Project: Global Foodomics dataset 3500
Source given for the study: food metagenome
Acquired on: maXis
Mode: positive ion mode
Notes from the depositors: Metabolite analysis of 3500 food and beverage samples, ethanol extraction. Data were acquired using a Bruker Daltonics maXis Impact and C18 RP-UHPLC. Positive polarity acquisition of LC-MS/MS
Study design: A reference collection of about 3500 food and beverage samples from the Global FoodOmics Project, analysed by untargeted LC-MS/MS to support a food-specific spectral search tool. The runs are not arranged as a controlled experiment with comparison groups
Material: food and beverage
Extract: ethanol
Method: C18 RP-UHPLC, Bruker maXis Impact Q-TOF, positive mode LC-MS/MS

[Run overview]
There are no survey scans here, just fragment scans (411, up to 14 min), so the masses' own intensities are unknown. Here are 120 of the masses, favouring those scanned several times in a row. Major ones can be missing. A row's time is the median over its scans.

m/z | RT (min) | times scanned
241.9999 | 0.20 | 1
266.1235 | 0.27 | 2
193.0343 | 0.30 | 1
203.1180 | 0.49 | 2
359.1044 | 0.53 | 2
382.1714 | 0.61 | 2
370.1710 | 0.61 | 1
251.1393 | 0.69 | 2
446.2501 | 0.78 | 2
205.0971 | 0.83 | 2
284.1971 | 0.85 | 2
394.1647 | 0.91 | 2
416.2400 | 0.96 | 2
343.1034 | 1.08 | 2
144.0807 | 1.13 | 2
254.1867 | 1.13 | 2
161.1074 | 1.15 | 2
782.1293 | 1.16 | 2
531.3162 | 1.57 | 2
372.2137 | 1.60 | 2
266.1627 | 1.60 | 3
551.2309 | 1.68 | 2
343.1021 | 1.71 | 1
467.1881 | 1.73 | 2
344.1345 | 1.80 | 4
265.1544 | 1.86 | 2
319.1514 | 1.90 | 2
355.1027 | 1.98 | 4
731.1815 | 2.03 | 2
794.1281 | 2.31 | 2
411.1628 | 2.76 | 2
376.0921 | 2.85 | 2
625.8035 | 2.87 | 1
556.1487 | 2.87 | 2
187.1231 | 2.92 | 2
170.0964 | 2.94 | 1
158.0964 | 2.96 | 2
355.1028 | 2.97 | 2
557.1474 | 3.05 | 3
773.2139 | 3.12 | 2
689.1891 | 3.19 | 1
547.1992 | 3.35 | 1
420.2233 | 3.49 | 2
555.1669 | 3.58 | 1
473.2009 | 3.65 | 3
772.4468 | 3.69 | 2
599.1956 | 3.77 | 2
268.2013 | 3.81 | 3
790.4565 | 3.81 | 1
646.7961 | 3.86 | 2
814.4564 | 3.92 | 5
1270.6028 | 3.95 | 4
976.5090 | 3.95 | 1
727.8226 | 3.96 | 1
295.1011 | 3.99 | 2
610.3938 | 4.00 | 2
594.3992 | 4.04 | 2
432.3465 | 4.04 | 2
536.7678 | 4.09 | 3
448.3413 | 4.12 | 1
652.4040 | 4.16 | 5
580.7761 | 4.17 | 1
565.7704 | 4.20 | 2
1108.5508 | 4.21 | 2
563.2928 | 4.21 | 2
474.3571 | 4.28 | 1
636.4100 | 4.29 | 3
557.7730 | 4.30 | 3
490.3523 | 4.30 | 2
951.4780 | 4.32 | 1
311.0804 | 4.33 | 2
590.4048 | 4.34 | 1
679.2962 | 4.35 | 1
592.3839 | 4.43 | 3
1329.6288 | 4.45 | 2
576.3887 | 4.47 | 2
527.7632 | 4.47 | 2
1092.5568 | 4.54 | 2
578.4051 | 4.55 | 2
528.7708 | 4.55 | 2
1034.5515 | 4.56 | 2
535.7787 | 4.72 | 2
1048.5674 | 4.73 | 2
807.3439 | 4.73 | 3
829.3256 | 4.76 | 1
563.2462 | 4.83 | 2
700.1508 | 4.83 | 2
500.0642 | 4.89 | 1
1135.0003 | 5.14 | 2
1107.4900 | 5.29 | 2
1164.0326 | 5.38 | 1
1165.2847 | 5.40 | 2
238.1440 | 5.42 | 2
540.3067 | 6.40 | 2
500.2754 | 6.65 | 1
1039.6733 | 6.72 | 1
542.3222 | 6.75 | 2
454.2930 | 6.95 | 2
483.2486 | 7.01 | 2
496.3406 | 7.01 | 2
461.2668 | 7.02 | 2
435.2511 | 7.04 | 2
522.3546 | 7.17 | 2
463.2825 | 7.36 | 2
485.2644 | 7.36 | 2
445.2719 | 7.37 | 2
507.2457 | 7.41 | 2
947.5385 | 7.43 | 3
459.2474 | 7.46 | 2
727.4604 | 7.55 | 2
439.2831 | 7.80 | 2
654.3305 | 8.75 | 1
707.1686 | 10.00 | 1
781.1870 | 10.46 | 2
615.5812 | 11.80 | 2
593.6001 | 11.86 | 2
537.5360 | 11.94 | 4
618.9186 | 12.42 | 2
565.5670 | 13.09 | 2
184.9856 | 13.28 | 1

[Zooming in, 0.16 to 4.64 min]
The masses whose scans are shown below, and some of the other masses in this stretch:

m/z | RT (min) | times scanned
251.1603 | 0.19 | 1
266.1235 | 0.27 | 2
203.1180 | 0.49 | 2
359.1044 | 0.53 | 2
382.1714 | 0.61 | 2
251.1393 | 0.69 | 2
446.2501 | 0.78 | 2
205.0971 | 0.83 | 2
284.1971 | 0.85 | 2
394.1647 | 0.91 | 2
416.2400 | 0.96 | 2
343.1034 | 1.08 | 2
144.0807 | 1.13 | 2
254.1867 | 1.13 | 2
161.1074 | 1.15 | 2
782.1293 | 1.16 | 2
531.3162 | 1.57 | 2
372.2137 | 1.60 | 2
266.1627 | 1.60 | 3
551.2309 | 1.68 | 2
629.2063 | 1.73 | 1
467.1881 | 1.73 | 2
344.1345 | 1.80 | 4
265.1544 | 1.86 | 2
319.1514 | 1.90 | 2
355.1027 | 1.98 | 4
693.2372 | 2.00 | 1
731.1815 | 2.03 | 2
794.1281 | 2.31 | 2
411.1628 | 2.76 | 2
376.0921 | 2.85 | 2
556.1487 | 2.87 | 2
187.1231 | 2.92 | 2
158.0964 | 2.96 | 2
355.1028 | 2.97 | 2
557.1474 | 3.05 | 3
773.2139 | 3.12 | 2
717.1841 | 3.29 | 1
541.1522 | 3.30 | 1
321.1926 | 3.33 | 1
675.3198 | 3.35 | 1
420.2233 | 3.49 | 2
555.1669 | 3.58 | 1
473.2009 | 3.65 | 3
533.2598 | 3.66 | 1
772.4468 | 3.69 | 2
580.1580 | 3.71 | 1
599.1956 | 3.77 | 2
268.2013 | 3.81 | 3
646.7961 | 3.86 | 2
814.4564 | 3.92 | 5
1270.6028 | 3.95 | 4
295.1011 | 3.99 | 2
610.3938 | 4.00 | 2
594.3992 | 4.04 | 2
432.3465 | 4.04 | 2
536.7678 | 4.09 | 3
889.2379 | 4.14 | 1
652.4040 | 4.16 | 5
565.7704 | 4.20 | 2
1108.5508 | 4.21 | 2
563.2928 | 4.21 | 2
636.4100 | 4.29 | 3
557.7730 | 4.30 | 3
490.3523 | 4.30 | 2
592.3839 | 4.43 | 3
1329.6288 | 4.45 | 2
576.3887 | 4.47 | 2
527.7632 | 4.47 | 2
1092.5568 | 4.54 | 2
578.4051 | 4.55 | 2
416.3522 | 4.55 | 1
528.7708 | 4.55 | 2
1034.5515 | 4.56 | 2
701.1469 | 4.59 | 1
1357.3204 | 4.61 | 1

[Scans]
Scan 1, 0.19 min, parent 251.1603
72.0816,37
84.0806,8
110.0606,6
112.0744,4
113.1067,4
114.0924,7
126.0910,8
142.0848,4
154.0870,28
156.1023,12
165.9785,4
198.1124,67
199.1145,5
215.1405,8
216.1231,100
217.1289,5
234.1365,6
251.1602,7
Ion C10H23N2O5+, likely [M+H]+ of C10H22N2O5; structure open. Estimated probability 0.99.
Structure candidates for C10H22N2O5 [M+H]+, most likely first: NCCCCNCC(=O)C(O)C(O)C(O)CO (in silico) (10%) | NCCCCNCC1(O)OCC(O)C(O)C1O (in silico) (6%) | NCCCCNC(C=O)C(O)C(O)C(O)CO (in silico) (4%) | other (80%)
Peak formulas, by exact mass: 251.1602: C10H23N2O5+ (precursor) | 216.1231: C10H18NO4+ (H2O + NH3 lost) | 198.1124: C10H16NO3+ (2 H2O + NH3 lost) | 156.1023: C8H14NO2+ | 154.0870: C8H12NO2+ | 126.0910: C7H12NO+ | 113.1067: C6H13N2+ | 110.0606: C6H8NO+ | 84.0806: C5H10N+ | 72.0816: C4H10N+

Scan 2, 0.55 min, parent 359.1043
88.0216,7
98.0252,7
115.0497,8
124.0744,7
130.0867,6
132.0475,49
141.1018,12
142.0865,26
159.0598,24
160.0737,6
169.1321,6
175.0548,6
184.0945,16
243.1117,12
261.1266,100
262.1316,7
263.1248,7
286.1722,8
Likely Phosphopantetheine, CC(C)(COP(=O)(O)O)C(O)C(=O)NCCC(=O)NCCS (C11H23N2O7PS, [M+H]+). Estimated probability 0.80. Class: Organic phosphoric acids and derivatives.
Structure candidates for C11H23N2O7PS [M+H]+, most likely first: Phosphopantetheine, CC(C)(COP(=O)(O)O)C(O)C(=O)NCCC(=O)NCCS (80%) | other (20%)
Peak formulas, by exact mass: 261.1266: C11H21N2O3S+ (*CC(C)(C)C(O)C(=O)NCCC(=O)NCCS) | 142.0865: C7H12NO2+ | 141.1018: C7H13N2O+ | 132.0475: C5H10NOS+ (*CCC(=O)NCCS) | 130.0867: C6H12NO2+ | 115.0497: C4H7N2O2+ | 88.0216: C3H6NS+

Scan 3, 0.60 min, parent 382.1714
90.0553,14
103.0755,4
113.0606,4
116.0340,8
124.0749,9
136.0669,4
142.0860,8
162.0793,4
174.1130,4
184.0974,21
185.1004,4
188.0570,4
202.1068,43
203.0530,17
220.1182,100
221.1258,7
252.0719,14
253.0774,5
Tentatively CC(C)(COC1OC(CO)C(O)C(O)C1O)C(O)C(=O)NCCC(=O)O or a related isomer (C15H27NO10, [M+H]+). Estimated probability 0.56. Class: Fatty Acyls.
Structure candidates for C15H27NO10 [M+H]+, most likely first: CC(C)(COC1OC(CO)C(O)C(O)C1O)C(O)C(=O)NCCC(=O)O (24%) | other (76%)
Peak formulas, by exact mass: 252.0719: C8H14NO8+ | 220.1182: C9H18NO5+ | 202.1068: C9H16NO4+ | 184.0974: C9H14NO3+ | 142.0860: C7H12NO2+ | 124.0749: C7H10NO+ | 116.0340: C4H6NO3+ | 103.0755: C5H11O2+ | 90.0553: C3H8NO2+

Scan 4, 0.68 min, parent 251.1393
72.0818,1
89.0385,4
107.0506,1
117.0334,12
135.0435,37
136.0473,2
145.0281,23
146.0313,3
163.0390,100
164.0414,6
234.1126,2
Likely Caffeoyl putrescin, NCCCCNC(=O)C=Cc1ccc(O)c(O)c1 (C13H18N2O3, [M+H]+). Estimated probability 0.88.
Structure candidates for C13H18N2O3 [M+H]+, most likely first: Caffeoyl putrescin, NCCCCNC(=O)C=Cc1ccc(O)c(O)c1 (88%) | other (12%)
Peak formulas, by exact mass: 163.0390: C9H7O3+ caffeoyl acylium | 135.0435: C8H7O2+ (*C=Cc1ccc(O)c(O)c1) | 117.0334: C8H5O+ | 89.0385: C7H5+

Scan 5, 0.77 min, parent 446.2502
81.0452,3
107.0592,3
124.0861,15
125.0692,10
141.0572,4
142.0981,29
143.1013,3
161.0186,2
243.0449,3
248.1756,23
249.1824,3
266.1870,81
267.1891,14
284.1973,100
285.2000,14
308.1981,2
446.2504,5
Ion C20H36N3O8+, likely [M+H]+ of C20H35N3O8; structure open. Estimated probability 0.80.
Peak formulas, by exact mass: 446.2504: C20H36N3O8+ (precursor) | 284.1973: C14H26N3O3+ | 248.1756: C14H22N3O+ | 142.0981: C6H12N3O+ | 124.0861: C6H10N3+

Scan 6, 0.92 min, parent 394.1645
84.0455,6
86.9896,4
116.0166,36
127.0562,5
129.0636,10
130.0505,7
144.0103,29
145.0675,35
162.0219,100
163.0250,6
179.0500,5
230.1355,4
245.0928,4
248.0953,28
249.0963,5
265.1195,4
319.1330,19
Ion C15H28N3O7S+, likely [M+H]+ of C15H27N3O7S; structure open. Estimated probability 0.99.
Structure candidates for C15H27N3O7S [M+H]+, most likely first: NC(CCC(=O)NC(CSCCCCCO)C(=O)NCC(=O)O)C(=O)O (9%) | CC(C)(CCO)SCC(NC(=O)CCC(N)C(=O)O)C(=O)NCC(=O)O (9%) | CCCC(O)CSCC(NC(=O)CCC(N)C(=O)O)C(=O)NCC(=O)O (5%) | other (77%)
Peak formulas, by exact mass: 319.1330: C13H23N2O5S+ (C2H5NO2 lost) | 248.0953: C10H18NO4S+ | 162.0219: C5H8NO3S+ | 145.0675: C7H13OS+ | 144.0103: C5H6NO2S+ | 130.0505: C5H8NO3+ | 116.0166: C4H6NOS+ | 86.9896: C3H3OS+

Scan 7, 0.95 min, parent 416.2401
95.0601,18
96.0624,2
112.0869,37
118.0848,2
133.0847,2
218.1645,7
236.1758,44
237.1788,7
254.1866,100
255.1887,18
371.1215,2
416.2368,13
Ion C19H34N3O7+, likely [M+H]+ of C19H33N3O7; structure open. Estimated probability 0.81.
Peak formulas, by exact mass: 416.2368: C19H34N3O7+ (precursor) | 254.1866: C13H24N3O2+ | 236.1758: C13H22N3O+ | 218.1645: C13H20N3+ | 112.0869: C5H10N3+ | 95.0601: C5H7N2+

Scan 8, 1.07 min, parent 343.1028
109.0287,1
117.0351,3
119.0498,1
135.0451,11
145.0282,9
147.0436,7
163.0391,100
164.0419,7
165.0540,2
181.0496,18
Tentatively Caffeic acid hexoside, O=C(C=Cc1ccc(O)c(O)c1)OC1OC(CO)C(O)C(O)C1O or a related isomer (C15H18O9, [M+H]+). Estimated probability 0.60.
Peak formulas, by exact mass: 181.0496: C9H9O4+ | 163.0391: C9H7O3+ | 147.0436: C9H7O2+ | 145.0282: C9H5O2+

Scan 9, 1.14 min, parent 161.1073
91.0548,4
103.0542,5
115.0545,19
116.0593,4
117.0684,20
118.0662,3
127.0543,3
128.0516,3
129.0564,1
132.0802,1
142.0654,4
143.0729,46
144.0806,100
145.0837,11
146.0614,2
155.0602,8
Likely Tryptamine, NCCc1c[nH]c2ccccc12 (C10H12N2, [M+H]+). Estimated probability 0.83.
Structure candidates for C10H12N2 [M+H]+, most likely first: Tryptamine, NCCc1c[nH]c2ccccc12 (83%) | other (17%)
Peak formulas, by exact mass: 144.0806: C10H10N+ (NH3 lost) | 143.0729: C10H9N+• | 115.0545: C9H7+ (CH6N2 lost) | 103.0542: C8H7+ (C2H6N2 lost) | 91.0548: C7H7+ (C3H6N2 lost)

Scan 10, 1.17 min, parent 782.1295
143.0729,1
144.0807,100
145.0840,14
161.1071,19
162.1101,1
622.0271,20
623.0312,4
By mass alone: 161.1071 C10H13N2+, 144.0807 C10H10N+.

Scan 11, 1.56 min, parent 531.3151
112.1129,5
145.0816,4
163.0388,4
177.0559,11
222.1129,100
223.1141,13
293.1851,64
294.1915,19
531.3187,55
Likely Kukoamine A, O=C(CCc1ccc(O)c(O)c1)NCCCNCCCCNCCCNC(=O)CCc1ccc(O)c(O)c1 (C28H42N4O6, [M+H]+). Estimated probability 0.82.
Structure candidates for C28H42N4O6 [M+H]+, most likely first: Kukoamine A, O=C(CCc1ccc(O)c(O)c1)NCCCNCCCCNCCCNC(=O)CCc1ccc(O)c(O)c1 (82%) | Kukoamine B, NCCCN(CCCCNCCCNC(=O)CCc1ccc(O)c(O)c1)C(=O)CCc1ccc(O)c(O)c1 (14%) | other (4%)
Peak formulas, by exact mass: 531.3187: C28H43N4O6+ (precursor) | 294.1915: C13H28NO6+ | 293.1851: C16H25N2O3+ (*CCCCNCCCNC(=O)CCc1ccc(O)c(O)c1) | 222.1129: C12H16NO3+ (*CCCNC(=O)CCc1ccc(O)c(O)c1) | 163.0388: C9H7O3+ | 112.1129: C7H14N+

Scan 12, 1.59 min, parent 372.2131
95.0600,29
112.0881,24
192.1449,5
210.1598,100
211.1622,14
Ion C17H30N3O6+, likely [M+H]+ of C17H29N3O6; structure open. Estimated probability 0.80.
Structure candidates for C17H29N3O6 [M+H]+, most likely first: CCCCCC(=O)NCCc1cncn1C1OC(CO)C(O)C(O)C1O (in silico) (13%) | other (87%)
Peak formulas, by exact mass: 210.1598: C11H20N3O+ | 95.0600: C5H7N2+

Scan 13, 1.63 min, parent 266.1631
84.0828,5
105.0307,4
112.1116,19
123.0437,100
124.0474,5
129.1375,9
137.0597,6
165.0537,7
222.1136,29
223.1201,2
By mass alone: 112.1116 C7H14N+.

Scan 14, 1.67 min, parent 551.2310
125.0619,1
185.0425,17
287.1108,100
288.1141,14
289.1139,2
Ion formula probably C22H40NaO14+. Estimated probability 0.70.
Peak formulas, by exact mass: 185.0425: C6H10NaO5+

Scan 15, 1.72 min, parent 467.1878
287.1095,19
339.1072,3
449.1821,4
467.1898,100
Ion formula probably C21H32NaO10+. This scan alone may not settle the call. Estimated probability 0.88.
Peak formulas, by exact mass: 467.1898: C21H32NaO10+ (precursor) | 339.1072: C16H19O8+ | 287.1095: C11H20NaO7+

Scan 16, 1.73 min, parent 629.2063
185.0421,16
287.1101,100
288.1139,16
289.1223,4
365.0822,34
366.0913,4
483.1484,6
Ion C26H38NaO16+, likely [M+Na]+ of C26H38O16; structure open. Estimated probability 0.96.
Peak formulas, by exact mass: 365.0822: C15H18NaO9+ | 287.1101: C11H20NaO7+ | 185.0421: C6H10NaO5+

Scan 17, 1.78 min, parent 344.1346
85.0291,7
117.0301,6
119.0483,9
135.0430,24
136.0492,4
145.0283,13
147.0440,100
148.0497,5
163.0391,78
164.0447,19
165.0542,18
Ion C15H22NO8+, likely [M+NH4]+ of C15H18O8; structure open. Estimated probability 0.90.
Peak formulas, by exact mass: 165.0542: C9H9O3+ | 163.0391: C9H7O3+ | 147.0440: C9H7O2+ | 145.0283: C9H5O2+ | 135.0430: C8H7O2+ | 119.0483: C8H7O+ | 85.0291: C4H5O2+

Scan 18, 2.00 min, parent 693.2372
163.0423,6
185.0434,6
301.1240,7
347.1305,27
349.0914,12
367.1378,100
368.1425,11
Ion C31H42NaO16+, likely [M+Na]+ of C31H42O16; structure open. Estimated probability 0.98.
Peak formulas, by exact mass: 367.1378: C18H23O8+ | 349.0914: C17H17O8+ | 347.1305: C13H24NaO9+ | 301.1240: C12H22NaO7+ | 185.0434: C8H9O5+

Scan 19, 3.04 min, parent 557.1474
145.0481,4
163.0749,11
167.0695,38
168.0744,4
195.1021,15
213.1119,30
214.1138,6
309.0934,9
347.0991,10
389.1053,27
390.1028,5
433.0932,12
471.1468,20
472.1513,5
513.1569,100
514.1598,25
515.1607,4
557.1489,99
Ion C22H30NaO15+, likely [M+Na]+ of C22H30O15; structure open. Estimated probability 0.97.
Peak formulas, by exact mass: 557.1489: C22H30NaO15+ (precursor) | 513.1569: C21H30NaO13+ (CO2 lost) | 471.1468: C19H28NaO12+ (C3H2O3 lost) | 433.0932: C15H22NaO13+ | 389.1053: C14H22NaO11+ | 309.0934: C13H18NaO7+ | 213.1119: C11H17O4+ | 195.1021: C11H15O3+ | 167.0695: C9H11O3+ | 163.0749: C10H11O2+

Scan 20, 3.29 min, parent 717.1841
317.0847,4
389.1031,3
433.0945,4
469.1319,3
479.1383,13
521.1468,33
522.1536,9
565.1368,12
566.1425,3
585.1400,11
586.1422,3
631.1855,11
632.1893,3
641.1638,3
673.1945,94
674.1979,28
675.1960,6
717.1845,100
Ion C28H38NaO20+, likely [M+Na]+ of C28H38O20; structure open. Estimated probability 0.98.
Peak formulas, by exact mass: 717.1845: C28H38NaO20+ (precursor) | 673.1945: C27H38NaO18+ (CO2 lost) | 585.1400: C23H30NaO16+ | 521.1468: C19H30NaO15+ | 317.0847: C11H18NaO9+

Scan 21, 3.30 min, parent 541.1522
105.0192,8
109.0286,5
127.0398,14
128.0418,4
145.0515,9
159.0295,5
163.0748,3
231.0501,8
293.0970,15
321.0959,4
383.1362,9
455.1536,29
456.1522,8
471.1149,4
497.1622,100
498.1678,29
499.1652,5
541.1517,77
Ion C22H30NaO14+, likely [M+Na]+ of C22H30O14; structure open. Estimated probability 0.97.
Structure candidates for C22H30O14 [M+Na]+, most likely first: O=C(O)CC(=O)OCC1OC(OCC2OC(OCc3ccccc3)C(O)C(O)C2O)C(O)C(O)C1O (in silico) (14%) | other (86%)
Peak formulas, by exact mass: 541.1517: C22H30NaO14+ (precursor) | 497.1622: C21H30NaO12+ (CO2 lost) | 293.0970: C22H13O+ | 231.0501: C9H11O7+ | 159.0295: C6H7O5+ | 127.0398: C6H7O3+ | 109.0286: C6H5O2+

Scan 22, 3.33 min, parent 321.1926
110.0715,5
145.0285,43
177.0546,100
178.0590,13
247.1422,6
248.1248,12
Ion C16H25N4O3+, likely [M+H]+ of C16H24N4O3; structure open. Estimated probability 0.96. Class: Cinnamic acids and derivatives.
Structure candidates for C16H24N4O3 [M+H]+, most likely first: CN=C(N)NCCCCNC(=O)C=Cc1ccc(O)c(OC)c1 (in silico) (20%) | other (80%)
Peak formulas, by exact mass: 177.0546: C10H9O3+ | 145.0285: C9H5O2+ | 110.0715: C5H8N3+

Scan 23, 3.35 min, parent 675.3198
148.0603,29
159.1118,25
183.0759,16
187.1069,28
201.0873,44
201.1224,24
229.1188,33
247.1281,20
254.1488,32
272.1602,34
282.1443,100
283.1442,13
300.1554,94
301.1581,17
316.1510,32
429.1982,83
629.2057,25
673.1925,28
Ion C28H47N6O13+, likely [M+H]+ of C28H46N6O13; structure open. Estimated probability 0.97.
Structure candidates for C28H46N6O13 [M+H]+, most likely first: CC(=O)NC(C)C(=O)NC(CO)C(=O)NC(C(=O)NC(CCC(=O)O)C(=O)NC(C(=O)NC(CCC(=O)O)C(=O)O)C(C)C)C(C)C (in silico) (15%) | other (85%)
Peak formulas, by exact mass: 300.1554: C13H22N3O5+ | 283.1442: C17H19N2O2+ | 282.1443: C13H20N3O4+ | 272.1602: C12H22N3O4+ | 254.1488: C12H20N3O3+ | 247.1281: C10H19N2O5+ | 201.1224: C9H17N2O3+ | 187.1069: C8H15N2O3+ | 183.0759: C8H11N2O3+ | 159.1118: C7H15N2O2+ | 148.0603: C5H10NO4+

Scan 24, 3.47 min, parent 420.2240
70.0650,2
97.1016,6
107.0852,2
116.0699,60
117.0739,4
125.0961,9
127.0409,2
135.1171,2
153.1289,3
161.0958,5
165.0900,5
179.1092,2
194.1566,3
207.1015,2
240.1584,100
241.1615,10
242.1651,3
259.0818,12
Ion C19H34NO9+, likely [M+H]+ of C19H33NO9; structure open. Estimated probability 0.95.
Peak formulas, by exact mass: 259.0818: C11H15O7+ | 240.1584: C13H22NO3+ | 165.0900: C10H13O2+ | 161.0958: C11H13O+ | 125.0961: C8H13O+ | 116.0699: C5H10NO2+ | 97.1016: C7H13+

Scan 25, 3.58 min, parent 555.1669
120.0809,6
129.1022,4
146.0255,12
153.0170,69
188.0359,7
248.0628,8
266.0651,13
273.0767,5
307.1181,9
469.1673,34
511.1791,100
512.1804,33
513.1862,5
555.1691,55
Ion C23H32NaO14+, likely [M+Na]+ of C23H32O14; structure open. Estimated probability 0.97.
Peak formulas, by exact mass: 555.1691: C23H32NaO14+ (precursor) | 511.1791: C22H32NaO12+ (CO2 lost) | 469.1673: C20H30NaO11+ (C3H2O3 lost) | 307.1181: C16H19O6+ | 273.0767: C15H13O5+

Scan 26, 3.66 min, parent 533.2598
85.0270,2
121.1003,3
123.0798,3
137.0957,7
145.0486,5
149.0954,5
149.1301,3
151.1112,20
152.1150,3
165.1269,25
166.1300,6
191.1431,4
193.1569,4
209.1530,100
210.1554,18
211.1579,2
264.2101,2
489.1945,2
The ion is C25H41O12+. Estimated probability 0.99.
Peak formulas, by exact mass: 209.1530: C13H21O2+ | 191.1431: C13H19O+ | 165.1269: C11H17O+ | 151.1112: C10H15O+ | 149.0954: C10H13O+ | 145.0486: C6H9O4+ | 137.0957: C9H13O+

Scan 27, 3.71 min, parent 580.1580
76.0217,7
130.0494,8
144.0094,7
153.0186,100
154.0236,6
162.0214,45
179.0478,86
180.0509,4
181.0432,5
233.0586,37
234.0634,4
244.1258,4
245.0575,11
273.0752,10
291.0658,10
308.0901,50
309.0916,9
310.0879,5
The ion is C25H30N3O11S+. Estimated probability 0.98. Class: Carboxylic acids and derivatives.
Peak formulas, by exact mass: 181.0432: C8H9N2OS+ | 179.0478: C5H11N2O3S+ | 162.0214: C5H8NO3S+ | 153.0186: C7H5O4+ | 130.0494: C5H8NO3+ | 76.0217: C2H6NS+

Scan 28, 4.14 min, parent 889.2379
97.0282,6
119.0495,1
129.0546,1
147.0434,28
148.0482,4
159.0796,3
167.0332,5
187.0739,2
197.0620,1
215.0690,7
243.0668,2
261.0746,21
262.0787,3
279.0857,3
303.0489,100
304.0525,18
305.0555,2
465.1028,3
The ion is C41H45O22+. Estimated probability 0.99. Class: Flavonoids.
Peak formulas, by exact mass: 303.0489: C15H11O7+ | 261.0746: C14H13O5+ | 215.0690: C13H11O3+ | 167.0332: C8H7O4+ | 147.0434: C9H7O2+ | 97.0282: C5H5O2+

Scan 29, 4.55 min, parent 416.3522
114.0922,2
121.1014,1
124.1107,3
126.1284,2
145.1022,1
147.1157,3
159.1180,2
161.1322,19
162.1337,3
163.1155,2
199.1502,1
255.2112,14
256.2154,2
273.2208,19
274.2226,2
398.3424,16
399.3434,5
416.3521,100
The ion is C27H46NO2+. Possibly formed in the source. Estimated probability 0.96.
Peak formulas, by exact mass: 416.3521: C27H46NO2+ (precursor) | 398.3424: C27H44NO+ (H2O lost) | 273.2208: C19H29O+ | 255.2112: C19H27+ | 161.1322: C12H17+ | 147.1157: C11H15+ | 126.1284: C8H16N+ | 121.1014: C9H13+ | 114.0922: C6H12NO+

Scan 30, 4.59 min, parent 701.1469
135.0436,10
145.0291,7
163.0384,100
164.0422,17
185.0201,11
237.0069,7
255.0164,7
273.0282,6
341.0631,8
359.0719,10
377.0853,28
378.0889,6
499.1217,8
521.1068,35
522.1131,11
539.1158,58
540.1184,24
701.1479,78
[M+Na]+ of C34H30O15; best candidate, uncertain: 3,4,5-tricaffeoylquinic acid, O=C(C=Cc1ccc(O)c(O)c1)OC1CC(O)(C(=O)O)CC(OC(=O)C=Cc2ccc(O)c(O)c2)C1OC(=O)C=Cc1ccc(O)c(O)c1. Estimated probability 0.52.
Structure candidates for C34H30O15 [M+Na]+, most likely first: 3,4,5-tricaffeoylquinic acid, O=C(C=Cc1ccc(O)c(O)c1)OC1CC(O)(C(=O)O)CC(OC(=O)C=Cc2ccc(O)c(O)c2)C1OC(=O)C=Cc1ccc(O)c(O)c1 (52%) | 1,3,5-Tricaffeoylquinic acid, O=C(C=Cc1ccc(O)c(O)c1)OC1CC(OC(=O)C=Cc2ccc(O)c(O)c2)(C(=O)O)CC(OC(=O)C=Cc2ccc(O)c(O)c2)C1O (11%) | O=C(C=Cc1ccc(O)c(O)c1)OC1CC(OC(=O)C=Cc2ccc(O)c(O)c2)(C(=O)O)CC(O)C1OC(=O)C=Cc1ccc(O)c(O)c1 (5%) | O=C(C=Cc1ccc(O)c(O)c1)OC1CCC(O)(C(=O)O)C(OC(=O)C=Cc2ccc(O)c(O)c2)C1OC(=O)C=Cc1ccc(O)c(O)c1 (5%) | other (27%)
Peak formulas, by exact mass: 701.1479: C34H30NaO15+ (precursor) | 359.0719: C16H16NaO8+ | 341.0631: C16H14NaO7+ | 185.0201: C9H6NaO3+ | 163.0384: C9H7O3+ | 145.0291: C9H5O2+ | 135.0436: C8H7O2+

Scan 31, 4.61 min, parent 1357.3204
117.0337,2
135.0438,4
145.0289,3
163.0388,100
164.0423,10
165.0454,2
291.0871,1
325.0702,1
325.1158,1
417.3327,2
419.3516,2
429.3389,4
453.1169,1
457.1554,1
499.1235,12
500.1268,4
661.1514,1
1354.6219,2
Appears at about the same time as scan 30, and together they fit one molecule, C34H30O15, as [M+Na]+ there and [2M+H]+ here. So this ion is probably C68H61O30+.
Peak formulas, by exact mass: 499.1235: C25H23O11+ | 163.0388: C9H7O3+ | 135.0438: C8H7O2+

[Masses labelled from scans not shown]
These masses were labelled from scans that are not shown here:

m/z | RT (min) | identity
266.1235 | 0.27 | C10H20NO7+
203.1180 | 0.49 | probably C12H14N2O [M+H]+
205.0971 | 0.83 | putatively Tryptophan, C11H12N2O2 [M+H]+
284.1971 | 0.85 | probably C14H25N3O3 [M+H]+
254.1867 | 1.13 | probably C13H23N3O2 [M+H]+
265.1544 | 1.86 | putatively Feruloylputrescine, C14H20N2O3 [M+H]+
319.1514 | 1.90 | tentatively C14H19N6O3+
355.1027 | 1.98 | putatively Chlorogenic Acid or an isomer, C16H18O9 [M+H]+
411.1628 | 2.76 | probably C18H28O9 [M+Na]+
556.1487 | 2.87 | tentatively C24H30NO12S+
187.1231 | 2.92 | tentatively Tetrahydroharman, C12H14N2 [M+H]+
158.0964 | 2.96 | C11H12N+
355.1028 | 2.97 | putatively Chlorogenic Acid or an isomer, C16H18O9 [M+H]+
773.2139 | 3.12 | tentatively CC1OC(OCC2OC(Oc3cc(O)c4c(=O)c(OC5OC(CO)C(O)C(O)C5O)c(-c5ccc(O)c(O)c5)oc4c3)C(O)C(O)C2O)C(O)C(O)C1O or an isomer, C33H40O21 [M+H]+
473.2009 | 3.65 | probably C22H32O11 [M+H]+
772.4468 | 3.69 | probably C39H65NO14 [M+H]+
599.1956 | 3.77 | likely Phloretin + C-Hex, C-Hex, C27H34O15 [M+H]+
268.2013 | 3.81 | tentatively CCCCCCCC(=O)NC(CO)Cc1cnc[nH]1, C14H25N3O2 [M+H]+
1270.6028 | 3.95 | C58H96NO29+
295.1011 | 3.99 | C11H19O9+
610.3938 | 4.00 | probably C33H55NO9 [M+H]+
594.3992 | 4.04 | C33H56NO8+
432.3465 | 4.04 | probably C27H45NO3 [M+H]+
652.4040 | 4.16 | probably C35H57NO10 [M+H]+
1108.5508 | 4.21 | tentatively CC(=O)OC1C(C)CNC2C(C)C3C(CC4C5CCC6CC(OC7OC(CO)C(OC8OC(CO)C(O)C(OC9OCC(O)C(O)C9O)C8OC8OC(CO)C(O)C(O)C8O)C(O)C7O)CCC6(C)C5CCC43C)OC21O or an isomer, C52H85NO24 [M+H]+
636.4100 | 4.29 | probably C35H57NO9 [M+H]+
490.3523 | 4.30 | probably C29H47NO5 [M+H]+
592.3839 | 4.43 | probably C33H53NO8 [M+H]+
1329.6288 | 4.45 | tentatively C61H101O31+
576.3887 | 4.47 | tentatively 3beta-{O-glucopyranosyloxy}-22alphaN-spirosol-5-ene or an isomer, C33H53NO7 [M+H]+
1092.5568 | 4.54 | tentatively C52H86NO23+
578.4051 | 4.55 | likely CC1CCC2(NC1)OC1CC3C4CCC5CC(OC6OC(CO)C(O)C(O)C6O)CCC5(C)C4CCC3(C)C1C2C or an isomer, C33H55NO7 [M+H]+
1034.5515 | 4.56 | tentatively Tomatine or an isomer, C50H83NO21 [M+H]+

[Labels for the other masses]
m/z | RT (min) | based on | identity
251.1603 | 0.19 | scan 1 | probably C10H22N2O5 [M+H]+
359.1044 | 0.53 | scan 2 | likely Phosphopantetheine, C11H23N2O7PS [M+H]+
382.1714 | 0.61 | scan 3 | tentatively CC(C)(COC1OC(CO)C(O)C(O)C1O)C(O)C(=O)NCCC(=O)O or an isomer, C15H27NO10 [M+H]+
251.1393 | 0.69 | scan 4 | likely Caffeoyl putrescin, C13H18N2O3 [M+H]+
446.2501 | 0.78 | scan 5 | probably C20H35N3O8 [M+H]+
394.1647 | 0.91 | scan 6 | probably C15H27N3O7S [M+H]+
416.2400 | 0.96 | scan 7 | probably C19H33N3O7 [M+H]+
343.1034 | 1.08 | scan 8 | tentatively Caffeic acid hexoside or an isomer, C15H18O9 [M+H]+
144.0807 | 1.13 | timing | probably [M+H-NH3]+ of the molecule that gives 161.1074 (likely Tryptamine)
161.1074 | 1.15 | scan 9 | likely Tryptamine, C10H12N2 [M+H]+
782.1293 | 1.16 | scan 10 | unknown
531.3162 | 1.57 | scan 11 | likely Kukoamine A, C28H42N4O6 [M+H]+
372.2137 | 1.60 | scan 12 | probably C17H29N3O6 [M+H]+
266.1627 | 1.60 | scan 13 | unknown
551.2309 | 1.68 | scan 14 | tentatively C22H40NaO14+
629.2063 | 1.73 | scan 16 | probably C26H38O16 [M+Na]+
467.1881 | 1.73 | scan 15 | tentatively C21H32NaO10+
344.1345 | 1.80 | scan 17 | probably C15H18O8 [M+NH4]+
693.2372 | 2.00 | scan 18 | probably C31H42O16 [M+Na]+
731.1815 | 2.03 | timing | probably [2M+Na]+ of the molecule that gives 355.1027 (putatively Chlorogenic Acid or an isomer)
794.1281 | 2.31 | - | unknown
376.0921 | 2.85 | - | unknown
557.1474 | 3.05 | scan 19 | probably C22H30O15 [M+Na]+
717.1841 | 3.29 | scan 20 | probably C28H38O20 [M+Na]+
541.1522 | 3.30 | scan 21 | probably C22H30O14 [M+Na]+
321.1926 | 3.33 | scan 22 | probably C16H24N4O3 [M+H]+
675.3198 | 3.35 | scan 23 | probably C28H46N6O13 [M+H]+
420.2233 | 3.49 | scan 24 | probably C19H33NO9 [M+H]+
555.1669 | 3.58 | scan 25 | probably C23H32O14 [M+Na]+
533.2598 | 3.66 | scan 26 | C25H41O12+
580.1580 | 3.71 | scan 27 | C25H30N3O11S+
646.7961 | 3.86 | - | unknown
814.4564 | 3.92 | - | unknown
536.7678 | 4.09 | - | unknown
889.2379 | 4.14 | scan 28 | C41H45O22+
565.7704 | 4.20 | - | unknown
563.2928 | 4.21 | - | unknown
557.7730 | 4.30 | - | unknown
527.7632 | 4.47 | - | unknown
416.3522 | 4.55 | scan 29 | probably C27H46NO2+
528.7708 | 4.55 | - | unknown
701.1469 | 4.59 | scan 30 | tentatively 3,4,5-tricaffeoylquinic acid, C34H30O15 [M+Na]+
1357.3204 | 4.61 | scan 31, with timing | probably [2M+H]+ of the molecule that gives 701.1469 (tentatively 3,4,5-tricaffeoylquinic acid)

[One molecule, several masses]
- At 1.15 min, 2 masses probably come from one molecule, likely Tryptamine (C10H12N2): 161.1074 [M+H]+ and 144.0807 [M+H-NH3]+.
- At 1.98 min, 2 masses probably come from one molecule, putatively Chlorogenic Acid or an isomer (C16H18O9): 355.1027 [M+H]+ and 731.1815 [2M+Na]+.
- At 4.59 min, 2 masses probably come from one molecule, tentatively 3,4,5-tricaffeoylquinic acid (C34H30O15): 701.1469 [M+Na]+ and 1357.3204 [2M+H]+.